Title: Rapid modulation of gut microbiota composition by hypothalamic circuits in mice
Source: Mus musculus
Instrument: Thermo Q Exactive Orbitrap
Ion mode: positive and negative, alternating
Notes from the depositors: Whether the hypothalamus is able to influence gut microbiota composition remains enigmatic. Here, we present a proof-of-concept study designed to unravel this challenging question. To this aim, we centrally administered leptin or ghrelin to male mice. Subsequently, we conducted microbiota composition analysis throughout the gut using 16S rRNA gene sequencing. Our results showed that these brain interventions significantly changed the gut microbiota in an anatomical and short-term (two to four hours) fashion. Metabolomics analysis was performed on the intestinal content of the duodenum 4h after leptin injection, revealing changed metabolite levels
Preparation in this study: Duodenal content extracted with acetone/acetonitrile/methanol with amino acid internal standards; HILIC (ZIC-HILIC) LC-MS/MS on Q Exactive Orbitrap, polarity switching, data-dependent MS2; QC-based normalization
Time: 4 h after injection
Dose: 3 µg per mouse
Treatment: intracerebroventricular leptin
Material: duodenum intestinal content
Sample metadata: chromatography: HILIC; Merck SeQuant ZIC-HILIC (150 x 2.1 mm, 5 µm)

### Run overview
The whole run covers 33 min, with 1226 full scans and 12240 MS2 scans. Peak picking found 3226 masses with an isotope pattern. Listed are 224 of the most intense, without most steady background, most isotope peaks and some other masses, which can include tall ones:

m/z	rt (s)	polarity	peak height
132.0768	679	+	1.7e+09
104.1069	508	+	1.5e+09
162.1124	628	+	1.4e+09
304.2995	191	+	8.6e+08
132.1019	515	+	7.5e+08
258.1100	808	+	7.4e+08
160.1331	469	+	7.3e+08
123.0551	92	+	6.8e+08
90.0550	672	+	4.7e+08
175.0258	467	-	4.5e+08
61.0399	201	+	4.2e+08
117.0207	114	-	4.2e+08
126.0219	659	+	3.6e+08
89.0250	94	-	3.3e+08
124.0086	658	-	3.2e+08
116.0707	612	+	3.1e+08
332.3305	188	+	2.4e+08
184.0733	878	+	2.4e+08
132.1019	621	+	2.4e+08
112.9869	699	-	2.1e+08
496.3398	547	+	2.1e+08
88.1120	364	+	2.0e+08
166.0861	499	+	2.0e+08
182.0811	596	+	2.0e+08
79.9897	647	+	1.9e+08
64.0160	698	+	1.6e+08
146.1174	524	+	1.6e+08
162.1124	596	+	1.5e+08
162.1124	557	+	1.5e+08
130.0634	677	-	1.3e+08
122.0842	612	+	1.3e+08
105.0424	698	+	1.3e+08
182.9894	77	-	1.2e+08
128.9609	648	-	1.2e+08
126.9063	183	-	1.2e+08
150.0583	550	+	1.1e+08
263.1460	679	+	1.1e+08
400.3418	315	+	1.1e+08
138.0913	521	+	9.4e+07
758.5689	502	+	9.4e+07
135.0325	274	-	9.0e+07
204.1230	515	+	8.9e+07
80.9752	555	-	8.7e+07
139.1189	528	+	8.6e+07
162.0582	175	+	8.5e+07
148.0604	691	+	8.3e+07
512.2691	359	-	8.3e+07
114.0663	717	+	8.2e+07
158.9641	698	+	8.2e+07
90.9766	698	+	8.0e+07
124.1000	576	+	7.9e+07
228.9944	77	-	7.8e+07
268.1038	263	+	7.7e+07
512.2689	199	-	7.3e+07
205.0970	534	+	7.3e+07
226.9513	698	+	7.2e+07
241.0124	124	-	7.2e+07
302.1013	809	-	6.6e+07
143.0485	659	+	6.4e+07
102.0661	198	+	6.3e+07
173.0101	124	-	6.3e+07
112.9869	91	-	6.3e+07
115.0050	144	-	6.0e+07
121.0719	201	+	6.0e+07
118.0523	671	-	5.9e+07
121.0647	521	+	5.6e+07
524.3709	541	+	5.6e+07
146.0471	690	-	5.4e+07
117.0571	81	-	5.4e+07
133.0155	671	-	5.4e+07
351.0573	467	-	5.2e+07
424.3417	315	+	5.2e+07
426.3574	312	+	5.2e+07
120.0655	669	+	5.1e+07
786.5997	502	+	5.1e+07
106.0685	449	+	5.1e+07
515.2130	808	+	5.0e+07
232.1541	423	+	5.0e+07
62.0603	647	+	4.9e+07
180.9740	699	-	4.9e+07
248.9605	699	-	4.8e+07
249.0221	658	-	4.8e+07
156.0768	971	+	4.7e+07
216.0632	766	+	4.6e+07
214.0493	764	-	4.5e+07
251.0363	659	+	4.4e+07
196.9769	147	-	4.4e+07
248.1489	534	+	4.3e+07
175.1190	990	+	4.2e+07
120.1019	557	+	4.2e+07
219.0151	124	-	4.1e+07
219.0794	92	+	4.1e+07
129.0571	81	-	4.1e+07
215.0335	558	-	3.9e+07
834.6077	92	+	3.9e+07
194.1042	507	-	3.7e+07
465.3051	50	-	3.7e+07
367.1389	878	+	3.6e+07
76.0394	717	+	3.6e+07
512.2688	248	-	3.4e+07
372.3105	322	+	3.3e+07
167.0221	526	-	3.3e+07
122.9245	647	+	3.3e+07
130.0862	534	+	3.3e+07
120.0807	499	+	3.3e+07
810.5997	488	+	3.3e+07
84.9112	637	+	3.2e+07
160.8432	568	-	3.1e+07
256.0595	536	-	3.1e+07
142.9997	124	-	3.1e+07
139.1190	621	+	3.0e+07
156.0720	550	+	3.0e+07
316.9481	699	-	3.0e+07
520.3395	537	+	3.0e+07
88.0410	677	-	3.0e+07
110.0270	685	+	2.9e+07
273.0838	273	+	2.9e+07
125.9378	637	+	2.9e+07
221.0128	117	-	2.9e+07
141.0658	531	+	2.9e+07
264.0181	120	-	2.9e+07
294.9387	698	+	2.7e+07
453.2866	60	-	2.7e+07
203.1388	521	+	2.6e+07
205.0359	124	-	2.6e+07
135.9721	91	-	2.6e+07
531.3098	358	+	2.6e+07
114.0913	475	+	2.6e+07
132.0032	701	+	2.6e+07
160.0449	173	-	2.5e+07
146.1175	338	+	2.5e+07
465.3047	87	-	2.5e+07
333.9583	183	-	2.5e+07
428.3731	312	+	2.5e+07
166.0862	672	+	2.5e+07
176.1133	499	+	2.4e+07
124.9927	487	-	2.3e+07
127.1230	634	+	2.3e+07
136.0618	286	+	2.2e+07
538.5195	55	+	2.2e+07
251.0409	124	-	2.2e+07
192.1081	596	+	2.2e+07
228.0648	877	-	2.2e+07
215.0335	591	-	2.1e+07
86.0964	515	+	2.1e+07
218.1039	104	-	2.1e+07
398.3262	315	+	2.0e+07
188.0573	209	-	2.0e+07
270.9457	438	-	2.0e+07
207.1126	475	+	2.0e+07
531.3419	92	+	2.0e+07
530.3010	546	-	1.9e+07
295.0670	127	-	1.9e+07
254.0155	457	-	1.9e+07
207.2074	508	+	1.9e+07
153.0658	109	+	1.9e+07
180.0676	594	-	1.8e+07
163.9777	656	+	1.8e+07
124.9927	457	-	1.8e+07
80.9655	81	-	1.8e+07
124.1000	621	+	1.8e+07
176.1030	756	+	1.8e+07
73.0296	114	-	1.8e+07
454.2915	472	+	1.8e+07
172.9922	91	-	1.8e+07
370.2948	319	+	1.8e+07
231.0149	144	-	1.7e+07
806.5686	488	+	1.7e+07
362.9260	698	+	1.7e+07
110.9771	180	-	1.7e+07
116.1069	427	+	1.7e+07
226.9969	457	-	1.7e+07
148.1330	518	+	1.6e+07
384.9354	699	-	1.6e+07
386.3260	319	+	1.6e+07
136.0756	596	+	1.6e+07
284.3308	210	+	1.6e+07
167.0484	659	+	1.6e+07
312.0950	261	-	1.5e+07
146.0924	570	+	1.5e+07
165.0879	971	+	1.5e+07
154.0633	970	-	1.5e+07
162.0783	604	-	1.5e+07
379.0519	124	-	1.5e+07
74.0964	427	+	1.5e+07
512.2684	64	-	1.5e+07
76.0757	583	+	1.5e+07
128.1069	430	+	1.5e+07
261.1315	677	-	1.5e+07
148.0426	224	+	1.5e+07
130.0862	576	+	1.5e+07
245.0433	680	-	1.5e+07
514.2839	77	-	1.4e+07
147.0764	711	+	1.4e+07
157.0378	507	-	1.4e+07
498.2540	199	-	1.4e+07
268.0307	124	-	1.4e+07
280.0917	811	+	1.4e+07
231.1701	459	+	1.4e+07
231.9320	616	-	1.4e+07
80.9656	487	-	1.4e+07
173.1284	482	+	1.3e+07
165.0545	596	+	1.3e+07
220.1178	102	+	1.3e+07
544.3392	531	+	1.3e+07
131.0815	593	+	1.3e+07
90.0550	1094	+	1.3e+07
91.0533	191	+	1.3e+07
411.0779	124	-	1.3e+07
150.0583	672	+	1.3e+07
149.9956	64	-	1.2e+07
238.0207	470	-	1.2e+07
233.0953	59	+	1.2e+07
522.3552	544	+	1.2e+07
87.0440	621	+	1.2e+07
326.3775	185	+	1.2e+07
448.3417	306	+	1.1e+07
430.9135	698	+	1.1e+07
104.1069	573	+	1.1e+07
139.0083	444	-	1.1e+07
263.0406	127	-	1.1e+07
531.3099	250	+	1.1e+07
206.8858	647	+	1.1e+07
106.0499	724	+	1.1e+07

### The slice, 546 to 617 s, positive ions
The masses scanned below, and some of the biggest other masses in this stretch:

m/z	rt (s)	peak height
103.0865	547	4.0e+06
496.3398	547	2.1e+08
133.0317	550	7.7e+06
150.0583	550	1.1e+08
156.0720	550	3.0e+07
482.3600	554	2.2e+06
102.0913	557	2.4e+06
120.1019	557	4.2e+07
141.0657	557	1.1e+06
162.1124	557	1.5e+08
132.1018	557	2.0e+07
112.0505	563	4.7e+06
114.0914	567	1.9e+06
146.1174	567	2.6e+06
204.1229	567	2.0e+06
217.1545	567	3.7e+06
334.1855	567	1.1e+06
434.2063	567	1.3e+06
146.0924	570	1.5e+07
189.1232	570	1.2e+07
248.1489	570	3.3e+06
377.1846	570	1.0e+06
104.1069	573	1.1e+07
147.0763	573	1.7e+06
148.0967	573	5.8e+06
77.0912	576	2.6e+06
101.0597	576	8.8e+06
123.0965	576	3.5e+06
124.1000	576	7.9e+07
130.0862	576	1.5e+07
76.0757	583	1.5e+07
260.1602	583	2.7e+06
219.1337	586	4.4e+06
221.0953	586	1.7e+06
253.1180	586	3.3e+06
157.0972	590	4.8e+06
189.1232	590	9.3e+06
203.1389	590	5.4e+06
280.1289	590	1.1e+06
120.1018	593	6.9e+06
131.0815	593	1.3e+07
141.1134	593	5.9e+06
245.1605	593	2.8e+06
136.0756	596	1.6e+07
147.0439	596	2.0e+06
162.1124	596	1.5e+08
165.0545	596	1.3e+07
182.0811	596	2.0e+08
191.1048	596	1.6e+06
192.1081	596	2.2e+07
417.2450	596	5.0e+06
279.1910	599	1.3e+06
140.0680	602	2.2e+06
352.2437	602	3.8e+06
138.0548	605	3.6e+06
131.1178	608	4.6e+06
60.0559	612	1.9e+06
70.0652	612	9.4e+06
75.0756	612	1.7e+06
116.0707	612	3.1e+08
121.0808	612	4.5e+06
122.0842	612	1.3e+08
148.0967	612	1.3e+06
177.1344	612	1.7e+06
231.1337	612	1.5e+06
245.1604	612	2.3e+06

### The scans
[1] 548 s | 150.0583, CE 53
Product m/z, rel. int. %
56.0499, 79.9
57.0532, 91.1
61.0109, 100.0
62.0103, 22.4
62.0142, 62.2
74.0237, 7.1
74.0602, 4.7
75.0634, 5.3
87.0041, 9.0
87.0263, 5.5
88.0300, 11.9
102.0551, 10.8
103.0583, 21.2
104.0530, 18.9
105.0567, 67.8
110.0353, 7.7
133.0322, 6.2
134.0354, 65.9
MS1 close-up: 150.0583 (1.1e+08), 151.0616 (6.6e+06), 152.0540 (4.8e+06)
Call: Likely Methionine, CSCCC(N)C(=O)O (C5H11NO2S, [M+H]+).

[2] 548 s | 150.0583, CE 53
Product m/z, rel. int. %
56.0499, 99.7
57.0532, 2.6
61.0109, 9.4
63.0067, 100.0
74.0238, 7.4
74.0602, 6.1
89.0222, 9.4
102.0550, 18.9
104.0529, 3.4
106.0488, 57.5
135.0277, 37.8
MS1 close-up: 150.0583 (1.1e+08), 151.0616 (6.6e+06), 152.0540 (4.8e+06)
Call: Ion formula C5H12NO2S+; adduct and structure open. Some main peaks are unassigned, so the spectrum may be mixed.

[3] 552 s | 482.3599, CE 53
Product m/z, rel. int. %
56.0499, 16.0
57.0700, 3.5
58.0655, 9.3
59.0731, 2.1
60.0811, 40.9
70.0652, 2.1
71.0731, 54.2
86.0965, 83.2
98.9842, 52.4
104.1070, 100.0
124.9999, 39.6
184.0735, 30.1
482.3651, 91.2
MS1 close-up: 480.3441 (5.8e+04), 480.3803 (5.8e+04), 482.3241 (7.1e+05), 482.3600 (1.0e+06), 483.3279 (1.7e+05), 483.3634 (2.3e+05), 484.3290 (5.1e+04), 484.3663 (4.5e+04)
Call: Lipid LPC O-16:0 (C24H52NO6P, [M+H]+), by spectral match. The spectrum gives chain length, not branching or attachment site.
Peak assignments:
m/z 482.3651 C24H53NO6P+ precursor
m/z 184.0735 C5H15NO4P+
m/z 124.9999 C2H6O4P+
m/z 104.1070 C5H14NO+
m/z 98.9842 H4O4P+
m/z 86.0965 C5H12N+
m/z 60.0811 C3H10N+
m/z 58.0655 C3H8N+
m/z 57.0700 C4H9+
m/z 56.0499 C3H6N+

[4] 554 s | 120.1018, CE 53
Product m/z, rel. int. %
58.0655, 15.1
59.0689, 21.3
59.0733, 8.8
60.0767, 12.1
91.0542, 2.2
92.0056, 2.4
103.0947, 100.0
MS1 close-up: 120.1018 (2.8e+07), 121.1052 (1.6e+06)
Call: Ion formula probably C5H14NO2+. Some main peaks are unassigned, so the spectrum may be mixed.

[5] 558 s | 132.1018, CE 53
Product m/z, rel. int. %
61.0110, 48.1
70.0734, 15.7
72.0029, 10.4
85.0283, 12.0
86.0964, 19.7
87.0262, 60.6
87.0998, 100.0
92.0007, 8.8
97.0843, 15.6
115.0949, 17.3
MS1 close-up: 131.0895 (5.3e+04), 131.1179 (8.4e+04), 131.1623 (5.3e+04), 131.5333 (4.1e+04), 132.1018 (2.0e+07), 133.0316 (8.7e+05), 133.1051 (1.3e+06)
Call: Ion C6H14NO2+, likely [M+H]+ of C6H13NO2; structure open. Some main peaks are unassigned, so the spectrum may be mixed.

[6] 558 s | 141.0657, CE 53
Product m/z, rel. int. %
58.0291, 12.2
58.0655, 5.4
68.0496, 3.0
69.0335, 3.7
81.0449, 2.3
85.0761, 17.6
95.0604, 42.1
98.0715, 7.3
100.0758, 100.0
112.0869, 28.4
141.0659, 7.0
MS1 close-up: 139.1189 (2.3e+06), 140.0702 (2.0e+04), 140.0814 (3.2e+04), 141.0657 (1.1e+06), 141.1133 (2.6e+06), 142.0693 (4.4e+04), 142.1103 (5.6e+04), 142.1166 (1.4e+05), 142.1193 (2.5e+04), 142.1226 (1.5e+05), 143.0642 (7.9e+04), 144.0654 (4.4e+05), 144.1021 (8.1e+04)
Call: Ion formula probably C6H9N2O2+. The spectrum may be mixed.

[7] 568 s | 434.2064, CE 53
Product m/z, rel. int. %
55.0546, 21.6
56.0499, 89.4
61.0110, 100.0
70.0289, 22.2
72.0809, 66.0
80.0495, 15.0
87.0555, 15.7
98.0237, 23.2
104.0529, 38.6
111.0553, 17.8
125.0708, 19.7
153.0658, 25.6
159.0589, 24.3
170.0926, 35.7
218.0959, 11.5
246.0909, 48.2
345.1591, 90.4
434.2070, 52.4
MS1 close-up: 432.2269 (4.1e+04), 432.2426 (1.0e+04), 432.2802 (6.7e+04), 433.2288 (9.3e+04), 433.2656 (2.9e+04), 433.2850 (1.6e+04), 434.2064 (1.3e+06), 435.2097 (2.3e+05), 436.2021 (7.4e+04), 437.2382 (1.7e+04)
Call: Ion C17H32N5O6S+, likely [M+H]+ of C17H31N5O6S; structure open. (p = 0.99).
Structure candidates for C17H31N5O6S [M+H]+, most likely first:
CSCCC(NC(=O)C(N)CC(N)=O)C(=O)NC(C(=O)NC(C)C(=O)O)C(C)C (in silico) 0.18
something else 0.82
Peak assignments:
m/z 434.2070 C17H32N5O6S+ precursor
m/z 345.1591 C14H25N4O4S+
m/z 246.0909 C9H16N3O3S+
m/z 170.0926 C7H12N3O2+
m/z 159.0589 C6H11N2OS+
m/z 153.0658 C7H9N2O2+
m/z 125.0708 C6H9N2O+
m/z 111.0553 C5H7N2O+
m/z 104.0529 C4H10NS+
m/z 98.0237 C4H4NO2+
m/z 87.0555 C3H7N2O+
m/z 80.0495 C5H6N+
m/z 72.0809 C4H10N+
m/z 70.0289 C3H4NO+
m/z 61.0110 C2H5S+
m/z 56.0499 C3H6N+
m/z 55.0546 C4H7+

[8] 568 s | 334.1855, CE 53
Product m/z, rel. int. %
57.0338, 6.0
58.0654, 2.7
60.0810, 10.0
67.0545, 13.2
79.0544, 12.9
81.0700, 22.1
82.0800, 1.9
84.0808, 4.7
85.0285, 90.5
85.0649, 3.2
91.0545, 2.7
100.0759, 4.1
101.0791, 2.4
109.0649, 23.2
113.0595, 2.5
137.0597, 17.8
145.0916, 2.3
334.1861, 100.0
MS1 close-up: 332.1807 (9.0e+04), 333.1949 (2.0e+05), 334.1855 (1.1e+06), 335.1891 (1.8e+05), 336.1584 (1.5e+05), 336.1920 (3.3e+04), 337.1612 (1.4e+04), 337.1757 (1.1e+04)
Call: Ion formula C15H28NO7+; adduct and structure open. (p = 1.00).
Peak assignments:
m/z 334.1861 C15H28NO7+ precursor
m/z 137.0597 C8H9O2+
m/z 109.0649 C7H9O+
m/z 100.0759 C5H10NO+
m/z 85.0285 C4H5O2+
m/z 84.0808 C5H10N+
m/z 81.0700 C6H9+
m/z 79.0544 C6H7+
m/z 67.0545 C5H7+
m/z 60.0810 C3H10N+
m/z 57.0338 C3H5O+

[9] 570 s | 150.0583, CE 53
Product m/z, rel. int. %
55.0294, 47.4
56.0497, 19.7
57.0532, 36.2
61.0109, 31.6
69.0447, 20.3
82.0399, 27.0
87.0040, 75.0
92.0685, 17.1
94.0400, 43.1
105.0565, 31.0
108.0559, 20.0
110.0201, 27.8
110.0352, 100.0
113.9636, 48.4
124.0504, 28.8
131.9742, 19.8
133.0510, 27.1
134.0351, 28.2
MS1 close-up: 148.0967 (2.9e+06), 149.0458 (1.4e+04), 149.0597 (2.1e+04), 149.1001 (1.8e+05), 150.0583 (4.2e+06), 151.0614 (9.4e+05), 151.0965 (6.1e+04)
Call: Fragments with one fitting formula: 56.0497 C3H6N+. No confident formula. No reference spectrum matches.

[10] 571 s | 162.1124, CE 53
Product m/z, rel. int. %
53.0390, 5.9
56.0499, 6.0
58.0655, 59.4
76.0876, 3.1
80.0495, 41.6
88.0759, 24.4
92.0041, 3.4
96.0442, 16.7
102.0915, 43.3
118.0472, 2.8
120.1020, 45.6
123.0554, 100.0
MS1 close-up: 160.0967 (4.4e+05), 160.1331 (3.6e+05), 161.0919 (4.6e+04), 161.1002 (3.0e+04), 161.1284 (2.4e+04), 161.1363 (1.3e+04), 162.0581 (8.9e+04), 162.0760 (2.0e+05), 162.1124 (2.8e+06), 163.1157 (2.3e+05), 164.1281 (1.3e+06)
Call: Ion formula probably C7H16NO3+. (p = 0.73).
Peak assignments:
m/z 120.1020 C5H14NO2+
m/z 102.0915 C5H12NO+
m/z 96.0442 C5H6NO+
m/z 88.0759 C4H10NO+
m/z 80.0495 C5H6N+
m/z 58.0655 C3H8N+
m/z 56.0499 C3H6N+
m/z 53.0390 C4H5+

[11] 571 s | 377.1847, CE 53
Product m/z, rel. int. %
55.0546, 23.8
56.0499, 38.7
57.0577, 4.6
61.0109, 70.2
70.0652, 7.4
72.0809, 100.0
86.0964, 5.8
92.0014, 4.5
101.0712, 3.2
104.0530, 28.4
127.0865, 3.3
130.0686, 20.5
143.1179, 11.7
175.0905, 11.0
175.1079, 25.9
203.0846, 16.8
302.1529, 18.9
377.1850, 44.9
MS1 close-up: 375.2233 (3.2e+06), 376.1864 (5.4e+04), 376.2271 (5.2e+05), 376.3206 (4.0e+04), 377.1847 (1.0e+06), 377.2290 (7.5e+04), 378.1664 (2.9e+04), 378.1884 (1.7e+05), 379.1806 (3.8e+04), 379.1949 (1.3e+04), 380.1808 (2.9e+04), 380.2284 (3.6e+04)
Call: Ion C15H29N4O5S+, likely [M+H]+ of C15H28N4O5S; structure open. (p = 0.96).
Structure candidates for C15H28N4O5S [M+H]+, most likely first:
CSCCC(N)C(=O)NC(C)C(=O)NC(C(=O)NCC(=O)O)C(C)C (in silico) 0.20
something else 0.80
Peak assignments:
m/z 377.1850 C15H29N4O5S+ precursor
m/z 302.1529 C13H24N3O3S+
m/z 203.0846 C8H15N2O2S+
m/z 175.1079 C7H15N2O3+
m/z 175.0905 C7H15N2OS+
m/z 143.1179 C7H15N2O+
m/z 130.0686 C6H12NS+
m/z 104.0530 C4H10NS+
m/z 86.0964 C5H12N+
m/z 72.0809 C4H10N+
m/z 70.0652 C4H8N+
m/z 61.0109 C2H5S+
m/z 56.0499 C3H6N+
m/z 55.0546 C4H7+

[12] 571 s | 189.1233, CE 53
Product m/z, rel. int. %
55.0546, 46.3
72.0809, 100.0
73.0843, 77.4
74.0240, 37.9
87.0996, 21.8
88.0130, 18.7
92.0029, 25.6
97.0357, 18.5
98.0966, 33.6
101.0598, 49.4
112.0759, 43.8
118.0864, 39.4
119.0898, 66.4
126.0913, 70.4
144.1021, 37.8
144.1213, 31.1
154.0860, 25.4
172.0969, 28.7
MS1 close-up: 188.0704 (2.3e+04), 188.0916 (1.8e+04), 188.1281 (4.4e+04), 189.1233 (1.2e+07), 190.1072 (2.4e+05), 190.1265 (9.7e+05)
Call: Ion C8H17N2O3+, likely [M+H]+ of C8H16N2O3; structure open. (p = 0.80).
Peak assignments:
m/z 172.0969 C8H14NO3+
m/z 154.0860 C8H12NO2+
m/z 144.1021 C7H14NO2+
m/z 126.0913 C7H12NO+
m/z 118.0864 C5H12NO2+
m/z 112.0759 C6H10NO+
m/z 101.0598 C5H9O2+
m/z 98.0966 C6H12N+
m/z 74.0240 C2H4NO2+
m/z 72.0809 C4H10N+
m/z 55.0546 C4H7+

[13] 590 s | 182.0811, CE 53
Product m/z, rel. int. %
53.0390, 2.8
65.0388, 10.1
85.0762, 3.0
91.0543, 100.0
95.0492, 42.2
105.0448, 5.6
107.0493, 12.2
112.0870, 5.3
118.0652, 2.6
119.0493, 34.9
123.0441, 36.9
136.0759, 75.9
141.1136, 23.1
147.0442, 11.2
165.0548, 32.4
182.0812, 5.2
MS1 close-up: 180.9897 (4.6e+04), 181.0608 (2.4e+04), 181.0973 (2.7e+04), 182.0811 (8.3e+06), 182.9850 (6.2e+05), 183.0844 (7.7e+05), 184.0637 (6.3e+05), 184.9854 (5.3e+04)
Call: Tyrosine, C9H11NO3, [M+H]+, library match (level 2). SMILES NC(Cc1ccc(O)cc1)C(=O)O.
Peak assignments:
m/z 182.0812 C9H12NO3+ precursor
m/z 165.0548 C9H9O3+
m/z 147.0442 C9H7O2+
m/z 136.0759 C8H10NO+ tyrosine immonium
m/z 123.0441 C7H7O2+
m/z 119.0493 C8H7O+
m/z 118.0652 C8H8N+
m/z 107.0493 C7H7O+ hydroxybenzyl
m/z 95.0492 C6H7O+ (*c1ccc(O)cc1)
m/z 91.0543 C7H7+ benzyl/tropylium
m/z 65.0388 C5H5+

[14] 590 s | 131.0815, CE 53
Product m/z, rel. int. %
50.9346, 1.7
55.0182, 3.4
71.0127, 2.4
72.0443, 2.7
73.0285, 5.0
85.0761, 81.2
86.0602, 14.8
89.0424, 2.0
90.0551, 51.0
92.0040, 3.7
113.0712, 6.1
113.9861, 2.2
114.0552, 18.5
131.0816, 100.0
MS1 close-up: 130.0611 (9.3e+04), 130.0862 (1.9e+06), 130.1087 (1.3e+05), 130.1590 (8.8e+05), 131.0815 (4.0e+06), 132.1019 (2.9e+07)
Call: Ion formula C5H11N2O2+; adduct and structure open. (p = 1.00). Class: Carboxylic acids and derivatives.
Peak assignments:
m/z 131.0816 C5H11N2O2+ precursor
m/z 114.0552 C5H8NO2+
m/z 113.0712 C5H9N2O+
m/z 90.0551 C3H8NO2+
m/z 86.0602 C4H8NO+
m/z 85.0761 C4H9N2+
m/z 73.0285 C3H5O2+
m/z 55.0182 C3H3O+

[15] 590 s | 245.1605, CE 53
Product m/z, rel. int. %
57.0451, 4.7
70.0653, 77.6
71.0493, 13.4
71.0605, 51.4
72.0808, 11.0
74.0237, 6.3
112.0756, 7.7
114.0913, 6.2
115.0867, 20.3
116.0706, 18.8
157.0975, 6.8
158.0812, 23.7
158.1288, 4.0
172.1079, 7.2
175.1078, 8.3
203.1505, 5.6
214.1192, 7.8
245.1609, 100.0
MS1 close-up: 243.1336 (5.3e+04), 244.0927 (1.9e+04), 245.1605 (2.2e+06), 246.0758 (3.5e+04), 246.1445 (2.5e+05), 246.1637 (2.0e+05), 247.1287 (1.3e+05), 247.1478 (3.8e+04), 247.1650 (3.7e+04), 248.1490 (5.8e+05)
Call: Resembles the [M+H]+ spectrum of Symmetric dimethylarginine (CN=C(NC)NCCCC(N)C(=O)O, m/z 203.1503); the precursor differs by +C2H2O. Likely C10H20N4O3, observed as [M+H]+. Suggests an acetyl group added. The formula is firmer than the structure.
Peak assignments:
m/z 245.1609 C10H21N4O3+ precursor
m/z 214.1192 C9H16N3O3+
m/z 203.1505 C8H19N4O2+
m/z 175.1078 C7H15N2O3+
m/z 172.1079 C7H14N3O2+
m/z 158.1288 C7H16N3O+
m/z 158.0812 C7H12NO3+
m/z 157.0975 C7H13N2O2+
m/z 116.0706 C5H10NO2+
m/z 115.0867 C5H11N2O+
m/z 114.0913 C6H12NO+
m/z 112.0756 C6H10NO+
m/z 72.0808 C4H10N+
m/z 71.0605 C3H7N2+
m/z 71.0493 C4H7O+
m/z 70.0653 C4H8N+
m/z 57.0451 C2H5N2+

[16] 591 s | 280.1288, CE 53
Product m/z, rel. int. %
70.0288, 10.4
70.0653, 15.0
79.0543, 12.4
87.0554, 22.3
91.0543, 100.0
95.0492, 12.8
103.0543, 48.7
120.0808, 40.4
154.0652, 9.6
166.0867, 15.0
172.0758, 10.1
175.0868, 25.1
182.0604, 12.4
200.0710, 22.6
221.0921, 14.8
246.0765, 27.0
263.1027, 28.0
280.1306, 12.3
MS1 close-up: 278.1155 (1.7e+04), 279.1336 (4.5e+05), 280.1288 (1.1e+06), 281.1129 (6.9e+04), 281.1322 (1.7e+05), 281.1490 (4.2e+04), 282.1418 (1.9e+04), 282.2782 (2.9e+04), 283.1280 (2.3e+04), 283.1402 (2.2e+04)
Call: Level 3: C13H17N3O4 | [M+H]+ | asparaginyl-phenylalanine or isomer | NC(=O)CC(N)C(=O)NC(Cc1ccccc1)C(=O)O.
Peak assignments:
m/z 280.1306 C13H18N3O4+ precursor
m/z 263.1027 C13H15N2O4+
m/z 221.0921 C11H13N2O3+
m/z 200.0710 C12H10NO2+
m/z 182.0604 C12H8NO+
m/z 175.0868 C10H11N2O+
m/z 172.0758 C11H10NO+
m/z 166.0867 C9H12NO2+
m/z 120.0808 C8H10N+
m/z 103.0543 C8H7+
m/z 91.0543 C7H7+
m/z 87.0554 C3H7N2O+
m/z 70.0653 C4H8N+
m/z 70.0288 C3H4NO+

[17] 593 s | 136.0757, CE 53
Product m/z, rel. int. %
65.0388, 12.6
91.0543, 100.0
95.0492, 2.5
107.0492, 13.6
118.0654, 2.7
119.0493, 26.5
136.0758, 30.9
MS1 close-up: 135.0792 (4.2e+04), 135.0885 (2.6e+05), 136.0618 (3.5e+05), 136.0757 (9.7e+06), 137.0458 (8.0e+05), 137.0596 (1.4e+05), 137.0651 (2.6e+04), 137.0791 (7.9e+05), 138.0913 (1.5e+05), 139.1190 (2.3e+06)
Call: Appears at about the same time as scan 13, whose fragments include this mass, so it may be a piece broken off in the ion source. From this scan alone: Ion formula C8H10NO+; adduct and structure open. (p = 1.00). Class: Phenols. May be an in-source fragment.
Peak assignments:
m/z 136.0758 C8H10NO+ precursor
m/z 119.0493 C8H7O+
m/z 107.0492 C7H7O+
m/z 91.0543 C7H7+
m/z 65.0388 C5H5+

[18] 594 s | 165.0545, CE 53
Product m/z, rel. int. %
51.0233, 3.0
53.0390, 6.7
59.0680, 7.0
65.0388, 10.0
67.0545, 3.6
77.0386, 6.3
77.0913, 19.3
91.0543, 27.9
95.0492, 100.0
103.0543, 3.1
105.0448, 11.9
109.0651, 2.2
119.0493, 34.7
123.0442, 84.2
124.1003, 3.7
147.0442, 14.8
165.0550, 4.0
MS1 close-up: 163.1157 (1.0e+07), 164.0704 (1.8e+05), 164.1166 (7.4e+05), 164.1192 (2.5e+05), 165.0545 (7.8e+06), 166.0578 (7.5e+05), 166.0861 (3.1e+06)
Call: Appears at about the same time as scan 13, and the two masses fit one molecule, C9H11NO3, as [M+H]+ there and [M+H-NH3]+ here. The ion is then C9H9O3+.
Peak assignments:
m/z 165.0550 C9H9O3+ precursor
m/z 147.0442 C9H7O2+
m/z 123.0442 C7H7O2+
m/z 119.0493 C8H7O+
m/z 95.0492 C6H7O+
m/z 91.0543 C7H7+
m/z 77.0386 C6H5+
m/z 65.0388 C5H5+
m/z 53.0390 C4H5+

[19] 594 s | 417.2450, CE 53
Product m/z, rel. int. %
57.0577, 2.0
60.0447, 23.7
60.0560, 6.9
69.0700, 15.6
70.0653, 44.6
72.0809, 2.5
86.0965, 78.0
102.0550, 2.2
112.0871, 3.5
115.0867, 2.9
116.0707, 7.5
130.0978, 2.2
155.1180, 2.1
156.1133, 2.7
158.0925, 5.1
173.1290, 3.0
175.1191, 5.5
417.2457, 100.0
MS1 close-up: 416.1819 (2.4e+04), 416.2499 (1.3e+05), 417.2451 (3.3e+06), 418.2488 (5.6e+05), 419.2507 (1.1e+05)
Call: Ion C17H33N6O6+, likely [M+H]+ of C17H32N6O6; structure open. (p = 0.99).
Peak assignments:
m/z 417.2457 C17H33N6O6+ precursor
m/z 175.1191 C6H15N4O2+
m/z 158.0925 C6H12N3O2+
m/z 116.0707 C5H10NO2+
m/z 112.0871 C5H10N3+
m/z 86.0965 C5H12N+
m/z 70.0653 C4H8N+
m/z 69.0700 C5H9+
m/z 60.0447 C2H6NO+

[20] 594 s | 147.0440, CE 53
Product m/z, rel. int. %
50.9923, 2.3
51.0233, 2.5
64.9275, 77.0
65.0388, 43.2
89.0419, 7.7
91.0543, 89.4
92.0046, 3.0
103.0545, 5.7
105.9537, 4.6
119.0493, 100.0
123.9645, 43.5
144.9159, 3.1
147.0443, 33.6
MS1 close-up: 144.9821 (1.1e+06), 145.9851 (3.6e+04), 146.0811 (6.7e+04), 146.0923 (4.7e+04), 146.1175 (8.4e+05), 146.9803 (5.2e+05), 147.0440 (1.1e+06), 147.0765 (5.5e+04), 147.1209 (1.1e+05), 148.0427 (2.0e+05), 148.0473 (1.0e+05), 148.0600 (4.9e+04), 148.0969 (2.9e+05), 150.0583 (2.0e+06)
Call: Comes out with scan 13, which has this ion among its fragments, so it may be a piece formed before the scan. Without that clue: Ion formula C9H7O2+; adduct and structure open. May be an in-source fragment. (p = 1.00).
Peak assignments:
m/z 147.0443 C9H7O2+ precursor
m/z 119.0493 C8H7O+
m/z 103.0545 C8H7+
m/z 91.0543 C7H7+
m/z 65.0388 C5H5+

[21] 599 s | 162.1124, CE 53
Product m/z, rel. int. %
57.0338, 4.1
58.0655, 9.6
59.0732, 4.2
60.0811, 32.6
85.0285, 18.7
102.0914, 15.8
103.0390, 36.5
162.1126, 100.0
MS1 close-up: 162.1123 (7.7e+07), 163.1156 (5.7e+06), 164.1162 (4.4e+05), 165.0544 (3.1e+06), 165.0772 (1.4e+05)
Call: Ion formula C7H16NO3+; adduct and structure open. (p = 1.00).
Peak assignments:
m/z 162.1126 C7H16NO3+ precursor
m/z 103.0390 C4H7O3+
m/z 102.0914 C5H12NO+
m/z 85.0285 C4H5O2+
m/z 60.0811 C3H10N+
m/z 58.0655 C3H8N+
m/z 57.0338 C3H5O+

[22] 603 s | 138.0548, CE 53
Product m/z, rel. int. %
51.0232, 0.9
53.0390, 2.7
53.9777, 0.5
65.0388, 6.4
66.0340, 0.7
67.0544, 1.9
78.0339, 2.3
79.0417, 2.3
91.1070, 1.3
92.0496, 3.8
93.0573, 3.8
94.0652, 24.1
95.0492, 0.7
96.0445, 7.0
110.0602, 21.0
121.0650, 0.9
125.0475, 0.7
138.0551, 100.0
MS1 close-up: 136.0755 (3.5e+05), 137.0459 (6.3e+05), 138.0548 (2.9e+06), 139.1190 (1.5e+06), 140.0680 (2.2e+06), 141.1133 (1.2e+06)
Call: Ion formula C7H8NO2+; adduct and structure open. (p = 1.00).
Peak assignments:
m/z 138.0551 C7H8NO2+ precursor
m/z 110.0602 C6H8NO+
m/z 96.0445 C5H6NO+
m/z 94.0652 C6H8N+
m/z 93.0573 C6H7N+•
m/z 92.0496 C6H6N+
m/z 78.0339 C5H4N+
m/z 67.0544 C5H7+
m/z 65.0388 C5H5+
m/z 53.0390 C4H5+

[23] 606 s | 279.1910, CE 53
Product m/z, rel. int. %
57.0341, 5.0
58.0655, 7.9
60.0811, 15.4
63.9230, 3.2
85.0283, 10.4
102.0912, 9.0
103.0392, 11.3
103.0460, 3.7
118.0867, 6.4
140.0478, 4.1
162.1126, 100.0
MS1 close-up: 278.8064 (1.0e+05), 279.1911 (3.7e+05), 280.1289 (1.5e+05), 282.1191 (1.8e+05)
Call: Formula candidates: C12H27N2O5+, score 0.71. Assuming C12H27N2O5+: assigned product ions: 162.1126 C7H16NO3+, 118.0867 C5H12NO2+, 103.0392 C4H7O3+, 102.0912 C5H12NO+, 85.0283 C4H5O2+, 60.0811 C3H10N+, 58.0655 C3H8N+, 57.0341 C3H5O+. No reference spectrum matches.

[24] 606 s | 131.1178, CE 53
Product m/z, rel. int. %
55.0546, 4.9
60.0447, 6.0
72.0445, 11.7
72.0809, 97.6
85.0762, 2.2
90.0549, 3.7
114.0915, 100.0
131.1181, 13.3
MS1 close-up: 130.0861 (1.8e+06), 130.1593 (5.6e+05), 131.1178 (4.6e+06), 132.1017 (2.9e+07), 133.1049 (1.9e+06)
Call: Putatively N-acetylputrescine (C6H14N2O, [M+H]+): CC(=O)NCCCCN.
Peak assignments:
m/z 131.1181 C6H15N2O+ precursor
m/z 114.0915 C6H12NO+
m/z 72.0809 C4H10N+ (*CCCCN)
m/z 72.0445 C3H6NO+
m/z 60.0447 C2H6NO+
m/z 55.0546 C4H7+

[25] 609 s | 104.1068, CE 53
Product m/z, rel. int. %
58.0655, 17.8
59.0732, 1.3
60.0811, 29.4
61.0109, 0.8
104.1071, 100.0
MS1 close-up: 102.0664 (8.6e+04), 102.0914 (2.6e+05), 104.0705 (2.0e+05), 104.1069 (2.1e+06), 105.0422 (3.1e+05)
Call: Best structure, with high confidence: Choline, C[N+](C)(C)CCO (C5H14NO, [M]+). (p = 0.92).
Structure candidates for C5H14NO [M]+, most likely first:
Choline, C[N+](C)(C)CCO 0.92
something else 0.08
Peak assignments:
m/z 104.1071 C5H14NO+ precursor
m/z 60.0811 C3H10N+ protonated trimethylamine
m/z 58.0655 C3H8N+ dimethyliminium

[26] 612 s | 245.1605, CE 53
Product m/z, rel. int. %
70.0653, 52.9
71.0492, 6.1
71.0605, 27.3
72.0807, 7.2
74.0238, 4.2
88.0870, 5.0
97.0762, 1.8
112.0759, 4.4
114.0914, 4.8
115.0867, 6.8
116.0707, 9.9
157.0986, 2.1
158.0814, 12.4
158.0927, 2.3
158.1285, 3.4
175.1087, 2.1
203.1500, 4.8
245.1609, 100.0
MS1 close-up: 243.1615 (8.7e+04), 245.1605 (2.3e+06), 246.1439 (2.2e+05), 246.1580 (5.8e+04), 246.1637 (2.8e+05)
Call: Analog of Symmetric dimethylarginine (CN=C(NC)NCCCC(N)C(=O)O); mass difference +42.0106, +C2H2O. So [M+H]+ of C10H20N4O3. The formula is firmer than the structure.
Peak assignments:
m/z 245.1609 C10H21N4O3+ precursor
m/z 203.1500 C8H19N4O2+
m/z 175.1087 C7H15N2O3+
m/z 158.1285 C7H16N3O+
m/z 158.0814 C7H12NO3+
m/z 116.0707 C5H10NO2+
m/z 115.0867 C5H11N2O+
m/z 114.0914 C6H12NO+
m/z 112.0759 C6H10NO+
m/z 97.0762 C5H9N2+
m/z 88.0870 C3H10N3+
m/z 72.0807 C4H10N+
m/z 71.0605 C3H7N2+
m/z 71.0492 C4H7O+
m/z 70.0653 C4H8N+

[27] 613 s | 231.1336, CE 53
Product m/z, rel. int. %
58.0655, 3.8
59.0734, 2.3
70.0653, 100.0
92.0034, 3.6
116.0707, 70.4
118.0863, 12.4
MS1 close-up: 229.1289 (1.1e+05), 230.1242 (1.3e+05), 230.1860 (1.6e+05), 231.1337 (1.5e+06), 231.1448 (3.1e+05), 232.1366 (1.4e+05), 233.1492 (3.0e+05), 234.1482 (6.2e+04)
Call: Ion formula C10H19N2O4+; adduct and structure open. (p = 0.99).
Peak assignments:
m/z 118.0863 C5H12NO2+
m/z 116.0707 C5H10NO2+
m/z 70.0653 C4H8N+

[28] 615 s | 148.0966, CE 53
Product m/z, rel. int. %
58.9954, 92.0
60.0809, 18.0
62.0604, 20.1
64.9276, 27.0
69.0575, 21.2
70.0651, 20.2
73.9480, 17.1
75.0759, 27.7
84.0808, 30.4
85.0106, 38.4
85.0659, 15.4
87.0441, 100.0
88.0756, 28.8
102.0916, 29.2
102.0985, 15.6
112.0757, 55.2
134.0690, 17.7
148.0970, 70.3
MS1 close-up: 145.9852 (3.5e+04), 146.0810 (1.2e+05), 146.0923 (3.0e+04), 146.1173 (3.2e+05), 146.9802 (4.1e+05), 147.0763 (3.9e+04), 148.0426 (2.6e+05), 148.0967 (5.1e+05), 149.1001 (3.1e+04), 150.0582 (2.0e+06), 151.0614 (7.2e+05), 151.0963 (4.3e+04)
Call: Ion formula C6H14NO3+; adduct and structure open. (p = 0.95).
Peak assignments:
m/z 148.0970 C6H14NO3+ precursor
m/z 112.0757 C6H10NO+
m/z 102.0916 C5H12NO+
m/z 88.0756 C4H10NO+
m/z 87.0441 C4H7O2+
m/z 84.0808 C5H10N+
m/z 70.0651 C4H8N+
m/z 62.0604 C2H8NO+
m/z 60.0809 C3H10N+

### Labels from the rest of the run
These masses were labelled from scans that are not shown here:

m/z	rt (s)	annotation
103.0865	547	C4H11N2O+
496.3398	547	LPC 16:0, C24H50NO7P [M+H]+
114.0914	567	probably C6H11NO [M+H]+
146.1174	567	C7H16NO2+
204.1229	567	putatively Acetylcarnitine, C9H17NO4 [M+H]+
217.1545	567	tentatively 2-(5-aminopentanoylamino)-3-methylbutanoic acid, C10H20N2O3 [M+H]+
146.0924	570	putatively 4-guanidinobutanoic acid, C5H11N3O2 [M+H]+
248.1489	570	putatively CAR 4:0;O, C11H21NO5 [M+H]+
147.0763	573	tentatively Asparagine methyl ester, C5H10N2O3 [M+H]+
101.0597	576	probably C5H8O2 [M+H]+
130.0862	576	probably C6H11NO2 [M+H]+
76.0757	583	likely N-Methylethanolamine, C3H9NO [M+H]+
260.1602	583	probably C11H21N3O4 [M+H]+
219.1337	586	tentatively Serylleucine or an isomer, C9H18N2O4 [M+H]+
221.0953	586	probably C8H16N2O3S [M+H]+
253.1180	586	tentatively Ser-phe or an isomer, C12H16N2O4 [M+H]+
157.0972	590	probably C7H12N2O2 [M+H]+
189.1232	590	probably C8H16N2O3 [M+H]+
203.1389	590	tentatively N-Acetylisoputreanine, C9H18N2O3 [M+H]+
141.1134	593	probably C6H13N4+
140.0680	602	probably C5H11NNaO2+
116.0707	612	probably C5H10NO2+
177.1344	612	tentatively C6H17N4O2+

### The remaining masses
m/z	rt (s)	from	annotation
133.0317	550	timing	probably [M+H-NH3]+ of the molecule that gives 150.0583 (likely Methionine)
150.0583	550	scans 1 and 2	likely Methionine, C5H11NO2S [M+H]+
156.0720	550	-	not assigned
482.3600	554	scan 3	putatively LPC O-16:0, C24H52NO6P [M+H]+
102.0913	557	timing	probably an in-source fragment of the molecule that gives 162.1124 (tentatively C7H16NO3+)
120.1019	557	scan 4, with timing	C5H14NO2+, probably an in-source fragment of the molecule that gives 162.1124 (tentatively C7H16NO3+)
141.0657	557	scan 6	tentatively C6H9N2O2+ (the spectrum may be mixed)
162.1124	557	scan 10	tentatively C7H16NO3+
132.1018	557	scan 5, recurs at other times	probably C6H13NO2 [M+H]+ (the spectrum may be mixed) (perhaps background, or a peak's tail)
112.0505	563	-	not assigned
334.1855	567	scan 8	C15H28NO7+
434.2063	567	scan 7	probably C17H31N5O6S [M+H]+
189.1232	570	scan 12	probably C8H16N2O3 [M+H]+
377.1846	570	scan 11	probably C15H28N4O5S [M+H]+
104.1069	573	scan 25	Choline, C5H14NO [M]+
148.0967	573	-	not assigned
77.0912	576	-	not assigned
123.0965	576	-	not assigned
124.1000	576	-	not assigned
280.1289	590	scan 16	tentatively asparaginyl-phenylalanine or an isomer, C13H17N3O4 [M+H]+
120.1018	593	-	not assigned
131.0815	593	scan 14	C5H11N2O2+
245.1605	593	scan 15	probably C10H20N4O3 [M+H]+
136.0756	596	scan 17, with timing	C8H10NO+, probably an in-source fragment of the molecule that gives 182.0811 (putatively Tyrosine)
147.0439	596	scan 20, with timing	C9H7O2+, probably an in-source fragment of the molecule that gives 182.0811 (putatively Tyrosine)
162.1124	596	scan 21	C7H16NO3+
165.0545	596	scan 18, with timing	probably [M+H-NH3]+ of the molecule that gives 182.0811 (putatively Tyrosine)
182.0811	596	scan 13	putatively Tyrosine, C9H11NO3 [M+H]+
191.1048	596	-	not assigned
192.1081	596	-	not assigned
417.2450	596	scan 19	probably C17H32N6O6 [M+H]+
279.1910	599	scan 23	not assigned
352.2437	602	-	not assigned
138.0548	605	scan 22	C7H8NO2+
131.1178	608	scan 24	putatively N-acetylputrescine, C6H14N2O [M+H]+
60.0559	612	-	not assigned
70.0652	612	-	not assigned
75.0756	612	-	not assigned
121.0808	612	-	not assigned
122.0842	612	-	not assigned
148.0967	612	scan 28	C6H14NO3+
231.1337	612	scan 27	C10H19N2O4+
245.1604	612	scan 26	probably C10H20N4O3 [M+H]+

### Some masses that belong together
- At 550 s, 2 masses probably come from one molecule, likely Methionine (C5H11NO2S): 150.0583 [M+H]+ and 133.0317 [M+H-NH3]+.
- At 596 s, 4 masses probably come from one molecule, putatively Tyrosine (C9H11NO3): 182.0811 [M+H]+, 165.0545 [M+H-NH3]+, 136.0756 fragment and 147.0439 fragment.